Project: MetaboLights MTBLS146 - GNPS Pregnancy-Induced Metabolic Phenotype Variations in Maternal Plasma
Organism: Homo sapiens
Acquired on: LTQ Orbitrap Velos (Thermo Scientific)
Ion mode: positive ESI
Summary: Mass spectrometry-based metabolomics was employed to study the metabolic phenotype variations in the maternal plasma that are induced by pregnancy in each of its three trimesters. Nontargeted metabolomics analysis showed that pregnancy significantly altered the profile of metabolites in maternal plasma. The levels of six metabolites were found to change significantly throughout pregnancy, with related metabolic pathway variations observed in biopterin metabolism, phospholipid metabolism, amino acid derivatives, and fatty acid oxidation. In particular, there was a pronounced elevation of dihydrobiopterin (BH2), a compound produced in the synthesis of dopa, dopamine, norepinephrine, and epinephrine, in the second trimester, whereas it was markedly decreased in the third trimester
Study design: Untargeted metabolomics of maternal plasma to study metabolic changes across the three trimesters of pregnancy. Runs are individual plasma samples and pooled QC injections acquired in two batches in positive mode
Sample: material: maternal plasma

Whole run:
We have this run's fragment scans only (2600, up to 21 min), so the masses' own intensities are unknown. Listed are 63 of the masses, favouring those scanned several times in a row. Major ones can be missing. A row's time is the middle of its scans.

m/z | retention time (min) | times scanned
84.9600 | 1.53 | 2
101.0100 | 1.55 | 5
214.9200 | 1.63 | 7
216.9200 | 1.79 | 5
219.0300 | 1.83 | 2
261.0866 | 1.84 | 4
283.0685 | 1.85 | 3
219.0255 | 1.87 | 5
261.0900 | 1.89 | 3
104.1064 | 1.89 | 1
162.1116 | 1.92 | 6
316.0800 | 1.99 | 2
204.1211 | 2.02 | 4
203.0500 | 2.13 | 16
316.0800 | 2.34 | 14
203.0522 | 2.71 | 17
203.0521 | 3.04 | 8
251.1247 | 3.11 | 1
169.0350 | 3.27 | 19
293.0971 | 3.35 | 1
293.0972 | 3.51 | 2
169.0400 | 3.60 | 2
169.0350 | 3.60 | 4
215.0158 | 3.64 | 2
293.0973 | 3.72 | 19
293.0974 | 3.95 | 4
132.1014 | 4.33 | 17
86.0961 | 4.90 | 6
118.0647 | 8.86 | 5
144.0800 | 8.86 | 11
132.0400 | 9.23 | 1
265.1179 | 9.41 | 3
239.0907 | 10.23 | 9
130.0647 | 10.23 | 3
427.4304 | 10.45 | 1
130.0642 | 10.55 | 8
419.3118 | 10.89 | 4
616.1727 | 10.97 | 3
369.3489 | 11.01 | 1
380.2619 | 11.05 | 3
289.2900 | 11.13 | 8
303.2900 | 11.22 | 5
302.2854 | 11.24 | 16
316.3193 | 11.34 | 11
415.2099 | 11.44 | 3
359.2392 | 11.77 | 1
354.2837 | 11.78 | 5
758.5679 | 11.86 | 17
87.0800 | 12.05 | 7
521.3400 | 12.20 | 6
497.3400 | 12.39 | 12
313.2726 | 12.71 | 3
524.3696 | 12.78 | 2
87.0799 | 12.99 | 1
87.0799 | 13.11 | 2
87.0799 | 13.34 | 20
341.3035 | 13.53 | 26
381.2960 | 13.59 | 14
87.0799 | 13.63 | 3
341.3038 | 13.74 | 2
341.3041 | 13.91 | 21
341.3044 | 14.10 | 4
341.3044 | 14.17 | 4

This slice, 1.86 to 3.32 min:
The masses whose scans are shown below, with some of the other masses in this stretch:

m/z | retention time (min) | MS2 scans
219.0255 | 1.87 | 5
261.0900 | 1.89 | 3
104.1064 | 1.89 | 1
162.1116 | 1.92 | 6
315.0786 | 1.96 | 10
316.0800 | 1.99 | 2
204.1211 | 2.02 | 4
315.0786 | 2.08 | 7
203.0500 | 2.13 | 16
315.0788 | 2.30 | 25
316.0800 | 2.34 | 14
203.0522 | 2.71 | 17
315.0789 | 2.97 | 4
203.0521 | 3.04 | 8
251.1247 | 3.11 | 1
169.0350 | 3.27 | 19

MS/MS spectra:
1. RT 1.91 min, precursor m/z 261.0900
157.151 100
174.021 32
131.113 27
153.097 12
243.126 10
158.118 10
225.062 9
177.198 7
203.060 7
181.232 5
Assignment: Ion formula probably C8H18N2NaO4S+. This scan alone may not settle the call. Much of the strong signal is not assigned to this ion.

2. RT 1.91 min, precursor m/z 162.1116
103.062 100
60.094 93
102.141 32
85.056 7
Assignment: Ion formula probably C7H16NO3+. This scan alone may not settle the call. Much of the strong signal is not assigned to this ion.

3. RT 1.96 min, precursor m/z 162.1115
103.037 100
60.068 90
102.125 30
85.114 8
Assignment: Composition C7H16NO3+; not identified further. This scan alone may not settle the call. Much of the strong signal is not assigned to this ion.

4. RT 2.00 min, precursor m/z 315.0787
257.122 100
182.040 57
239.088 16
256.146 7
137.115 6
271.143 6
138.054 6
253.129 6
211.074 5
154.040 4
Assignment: Ion formula probably C10H16N2NaO8+. This scan alone may not settle the call. Much of the strong signal is not assigned to this ion.

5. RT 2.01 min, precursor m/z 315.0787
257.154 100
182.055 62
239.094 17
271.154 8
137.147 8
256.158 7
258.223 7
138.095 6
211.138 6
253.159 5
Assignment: Ion formula probably C10H16N2NaO8+. This scan alone may not settle the call. Much of the strong signal is not assigned to this ion.

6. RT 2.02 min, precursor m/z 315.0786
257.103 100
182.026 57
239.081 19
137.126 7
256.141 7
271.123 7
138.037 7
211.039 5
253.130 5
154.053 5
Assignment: Ion formula probably C10H16N2NaO8+. This scan alone may not settle the call. Much of the strong signal is not assigned to this ion.

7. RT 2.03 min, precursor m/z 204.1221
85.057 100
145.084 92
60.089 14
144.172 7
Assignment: Composition C9H18NO4+; not identified further. This scan alone may not settle the call. Much of the strong signal is not assigned to this ion.

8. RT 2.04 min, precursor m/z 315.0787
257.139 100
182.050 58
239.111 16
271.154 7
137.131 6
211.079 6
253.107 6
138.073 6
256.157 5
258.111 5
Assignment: Ion formula probably C10H16N2NaO8+. This scan alone may not settle the call. Much of the strong signal is not assigned to this ion.

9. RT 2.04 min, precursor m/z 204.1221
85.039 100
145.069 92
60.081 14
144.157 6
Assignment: Composition C9H18NO4+; not identified further. This scan alone may not settle the call. Much of the strong signal is not assigned to this ion.

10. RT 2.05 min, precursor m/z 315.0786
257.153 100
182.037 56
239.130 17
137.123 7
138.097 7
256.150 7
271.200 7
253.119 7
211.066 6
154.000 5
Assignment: Ion formula probably C10H16N2NaO8+. This scan alone may not settle the call. Much of the strong signal is not assigned to this ion.

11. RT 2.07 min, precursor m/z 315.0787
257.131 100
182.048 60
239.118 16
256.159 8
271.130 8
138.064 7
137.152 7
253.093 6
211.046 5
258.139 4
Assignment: Ion formula probably C10H16N2NaO8+. Much of the strong signal is not assigned to this ion.

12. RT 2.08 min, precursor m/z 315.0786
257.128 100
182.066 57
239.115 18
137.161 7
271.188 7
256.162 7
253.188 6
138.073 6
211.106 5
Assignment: Ion formula probably C10H16N2NaO8+. This scan alone may not settle the call. Much of the strong signal is not assigned to this ion.

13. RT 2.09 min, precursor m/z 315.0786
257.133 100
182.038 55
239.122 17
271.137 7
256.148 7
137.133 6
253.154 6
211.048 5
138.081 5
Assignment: Ion formula probably C10H16N2NaO8+. This scan alone may not settle the call. Much of the strong signal is not assigned to this ion.

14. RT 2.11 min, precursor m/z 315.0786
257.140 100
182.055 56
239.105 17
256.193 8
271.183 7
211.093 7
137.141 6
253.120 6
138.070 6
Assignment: Ion formula probably C10H16N2NaO8+. This scan alone may not settle the call. Much of the strong signal is not assigned to this ion.

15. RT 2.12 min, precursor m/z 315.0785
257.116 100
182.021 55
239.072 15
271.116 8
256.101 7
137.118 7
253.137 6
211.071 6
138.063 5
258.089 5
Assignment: Ion formula probably C10H16N2NaO8+. This scan alone may not settle the call. Much of the strong signal is not assigned to this ion.

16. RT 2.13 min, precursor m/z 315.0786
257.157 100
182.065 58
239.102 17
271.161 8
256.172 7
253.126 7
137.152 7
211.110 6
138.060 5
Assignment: Ion formula probably C10H16N2NaO8+. This scan alone may not settle the call. Much of the strong signal is not assigned to this ion.

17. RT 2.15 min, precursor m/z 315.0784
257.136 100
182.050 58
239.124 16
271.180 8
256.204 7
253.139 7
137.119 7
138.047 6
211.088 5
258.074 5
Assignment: Ion formula probably C10H16N2NaO8+. This scan alone may not settle the call. Much of the strong signal is not assigned to this ion.

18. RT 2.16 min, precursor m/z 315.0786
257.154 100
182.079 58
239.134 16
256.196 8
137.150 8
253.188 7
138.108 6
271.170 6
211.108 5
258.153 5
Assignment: Ion formula probably C10H16N2NaO8+. This scan alone may not settle the call. Much of the strong signal is not assigned to this ion.

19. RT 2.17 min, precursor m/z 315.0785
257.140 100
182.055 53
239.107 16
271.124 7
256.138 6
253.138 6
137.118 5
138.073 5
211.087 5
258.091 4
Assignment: Ion formula probably C10H16N2NaO8+. This scan alone may not settle the call. Much of the strong signal is not assigned to this ion.

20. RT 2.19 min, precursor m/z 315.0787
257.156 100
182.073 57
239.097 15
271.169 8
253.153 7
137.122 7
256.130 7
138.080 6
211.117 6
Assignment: Ion formula probably C10H16N2NaO8+. This scan alone may not settle the call. Much of the strong signal is not assigned to this ion.

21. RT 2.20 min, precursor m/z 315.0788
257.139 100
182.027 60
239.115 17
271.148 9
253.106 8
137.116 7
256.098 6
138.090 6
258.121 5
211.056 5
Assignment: Ion formula probably C10H16N2NaO8+. This scan alone may not settle the call. Much of the strong signal is not assigned to this ion.

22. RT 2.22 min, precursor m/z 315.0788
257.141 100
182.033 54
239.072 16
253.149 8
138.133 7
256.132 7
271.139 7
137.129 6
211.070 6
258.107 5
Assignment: Ion formula probably C10H16N2NaO8+. This scan alone may not settle the call. Much of the strong signal is not assigned to this ion.

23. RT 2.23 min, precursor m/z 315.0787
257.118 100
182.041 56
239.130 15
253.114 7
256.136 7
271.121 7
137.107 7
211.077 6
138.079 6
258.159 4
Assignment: Ion formula probably C10H16N2NaO8+. This scan alone may not settle the call. Much of the strong signal is not assigned to this ion.

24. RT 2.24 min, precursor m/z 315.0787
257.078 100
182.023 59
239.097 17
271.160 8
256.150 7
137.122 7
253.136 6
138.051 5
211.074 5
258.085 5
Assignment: [M+Na]+ of C10H16N2O8; best candidate, uncertain: EDTA, O=C(O)CN(CCN(CC(=O)O)CC(=O)O)CC(=O)O. This scan alone may not settle the call. (p = 0.53).
Chance of each structure for C10H16N2O8 [M+Na]+:
EDTA, O=C(O)CN(CCN(CC(=O)O)CC(=O)O)CC(=O)O, p=53%
other, p=47%

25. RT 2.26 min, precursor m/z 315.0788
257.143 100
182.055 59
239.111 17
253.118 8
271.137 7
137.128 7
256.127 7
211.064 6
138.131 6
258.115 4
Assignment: Ion formula probably C10H16N2NaO8+. This scan alone may not settle the call. Much of the strong signal is not assigned to this ion.

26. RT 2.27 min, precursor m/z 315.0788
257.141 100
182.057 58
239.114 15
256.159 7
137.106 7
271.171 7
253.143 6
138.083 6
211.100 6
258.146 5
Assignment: Composition C10H16N2NaO8+; not identified further. This scan alone may not settle the call. Much of the strong signal is not assigned to this ion.

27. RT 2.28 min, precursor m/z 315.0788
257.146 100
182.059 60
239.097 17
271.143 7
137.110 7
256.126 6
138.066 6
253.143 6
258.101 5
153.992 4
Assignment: Ion formula probably C10H16N2NaO8+. This scan alone may not settle the call. Much of the strong signal is not assigned to this ion.

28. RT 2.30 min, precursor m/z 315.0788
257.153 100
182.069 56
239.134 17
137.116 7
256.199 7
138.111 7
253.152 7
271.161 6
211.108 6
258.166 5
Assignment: Composition C10H16N2NaO8+; not identified further. This scan alone may not settle the call. Much of the strong signal is not assigned to this ion.

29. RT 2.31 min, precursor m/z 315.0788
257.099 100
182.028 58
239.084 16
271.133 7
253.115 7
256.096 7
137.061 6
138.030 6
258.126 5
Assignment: Composition C10H16N2NaO8+; not identified further. This scan alone may not settle the call. Much of the strong signal is not assigned to this ion.

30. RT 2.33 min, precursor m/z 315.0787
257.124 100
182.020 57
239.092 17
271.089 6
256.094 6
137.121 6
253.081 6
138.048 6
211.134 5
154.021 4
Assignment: Ion formula probably C10H16N2NaO8+. This scan alone may not settle the call. Much of the strong signal is not assigned to this ion.

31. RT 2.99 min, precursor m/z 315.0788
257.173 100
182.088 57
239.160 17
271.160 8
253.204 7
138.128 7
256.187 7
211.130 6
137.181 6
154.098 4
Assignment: Ion formula probably C10H16N2NaO8+. This scan alone may not settle the call. Much of the strong signal is not assigned to this ion.

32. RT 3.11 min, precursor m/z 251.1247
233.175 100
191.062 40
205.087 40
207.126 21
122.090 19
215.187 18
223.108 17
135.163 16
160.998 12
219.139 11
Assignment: Ion formula probably C12H20NaO4+. Another ion of the same compound would help confirm this. Much of the strong signal is not assigned to this ion.

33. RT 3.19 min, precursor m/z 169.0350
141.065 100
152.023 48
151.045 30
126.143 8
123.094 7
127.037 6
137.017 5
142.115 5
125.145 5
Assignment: Ion formula probably C5H5N4O3+. This scan alone may not settle the call. Much of the strong signal is not assigned to this ion.

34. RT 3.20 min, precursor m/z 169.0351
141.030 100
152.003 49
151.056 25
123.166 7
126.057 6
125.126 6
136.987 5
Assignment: Ion formula probably C5H5N4O3+. This scan alone may not settle the call.

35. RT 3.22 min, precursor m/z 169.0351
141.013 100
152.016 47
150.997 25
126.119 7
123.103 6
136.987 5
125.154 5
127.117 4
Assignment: Composition C5H5N4O3+; not identified further. This scan alone may not settle the call. Much of the strong signal is not assigned to this ion.

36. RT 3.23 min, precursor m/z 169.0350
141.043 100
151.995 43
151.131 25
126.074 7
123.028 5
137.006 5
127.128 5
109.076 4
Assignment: Ion formula probably C5H5N4O3+. This scan alone may not settle the call.

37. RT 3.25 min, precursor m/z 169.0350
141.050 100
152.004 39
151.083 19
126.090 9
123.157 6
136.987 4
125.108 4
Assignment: Ion formula probably C5H5N4O3+. This scan alone may not settle the call. Much of the strong signal is not assigned to this ion.

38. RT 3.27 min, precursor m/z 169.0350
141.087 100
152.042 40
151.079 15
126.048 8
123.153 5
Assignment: Composition C5H5N4O3+; not identified further. This scan alone may not settle the call. Much of the strong signal is not assigned to this ion.

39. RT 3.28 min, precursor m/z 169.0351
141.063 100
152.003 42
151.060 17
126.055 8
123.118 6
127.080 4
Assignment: Ion formula probably C5H5N4O3+. This scan alone may not settle the call. Much of the strong signal is not assigned to this ion.

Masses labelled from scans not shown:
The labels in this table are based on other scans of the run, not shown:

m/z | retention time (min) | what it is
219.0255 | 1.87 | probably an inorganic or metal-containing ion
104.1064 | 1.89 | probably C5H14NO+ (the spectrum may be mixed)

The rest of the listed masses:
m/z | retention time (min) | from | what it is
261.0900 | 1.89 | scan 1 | tentatively C8H18N2NaO4S+ (the spectrum may be mixed)
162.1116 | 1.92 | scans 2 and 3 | tentatively C7H16NO3+ (the spectrum may be mixed)
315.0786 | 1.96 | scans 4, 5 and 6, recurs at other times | tentatively C10H16N2NaO8+ (the spectrum may be mixed) (perhaps background, or a peak's tail)
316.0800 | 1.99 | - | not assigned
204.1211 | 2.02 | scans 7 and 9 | probably C9H18NO4+ (the spectrum may be mixed)
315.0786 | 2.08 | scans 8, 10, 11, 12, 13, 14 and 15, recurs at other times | tentatively C10H16N2NaO8+ (the spectrum may be mixed) (perhaps background, or a peak's tail)
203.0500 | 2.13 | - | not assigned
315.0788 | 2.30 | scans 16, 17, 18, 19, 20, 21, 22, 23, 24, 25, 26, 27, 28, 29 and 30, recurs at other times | tentatively EDTA, C10H16N2O8 [M+Na]+, usually a lab contaminant (perhaps background, or a peak's tail)
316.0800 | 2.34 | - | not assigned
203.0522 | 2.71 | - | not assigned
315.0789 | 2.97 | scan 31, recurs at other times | tentatively C10H16N2NaO8+ (the spectrum may be mixed) (perhaps background, or a peak's tail)
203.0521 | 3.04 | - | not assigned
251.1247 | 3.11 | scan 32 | tentatively C12H20NaO4+ (the spectrum may be mixed)
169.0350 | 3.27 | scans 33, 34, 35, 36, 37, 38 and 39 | tentatively C5H5N4O3+ (the spectrum may be mixed)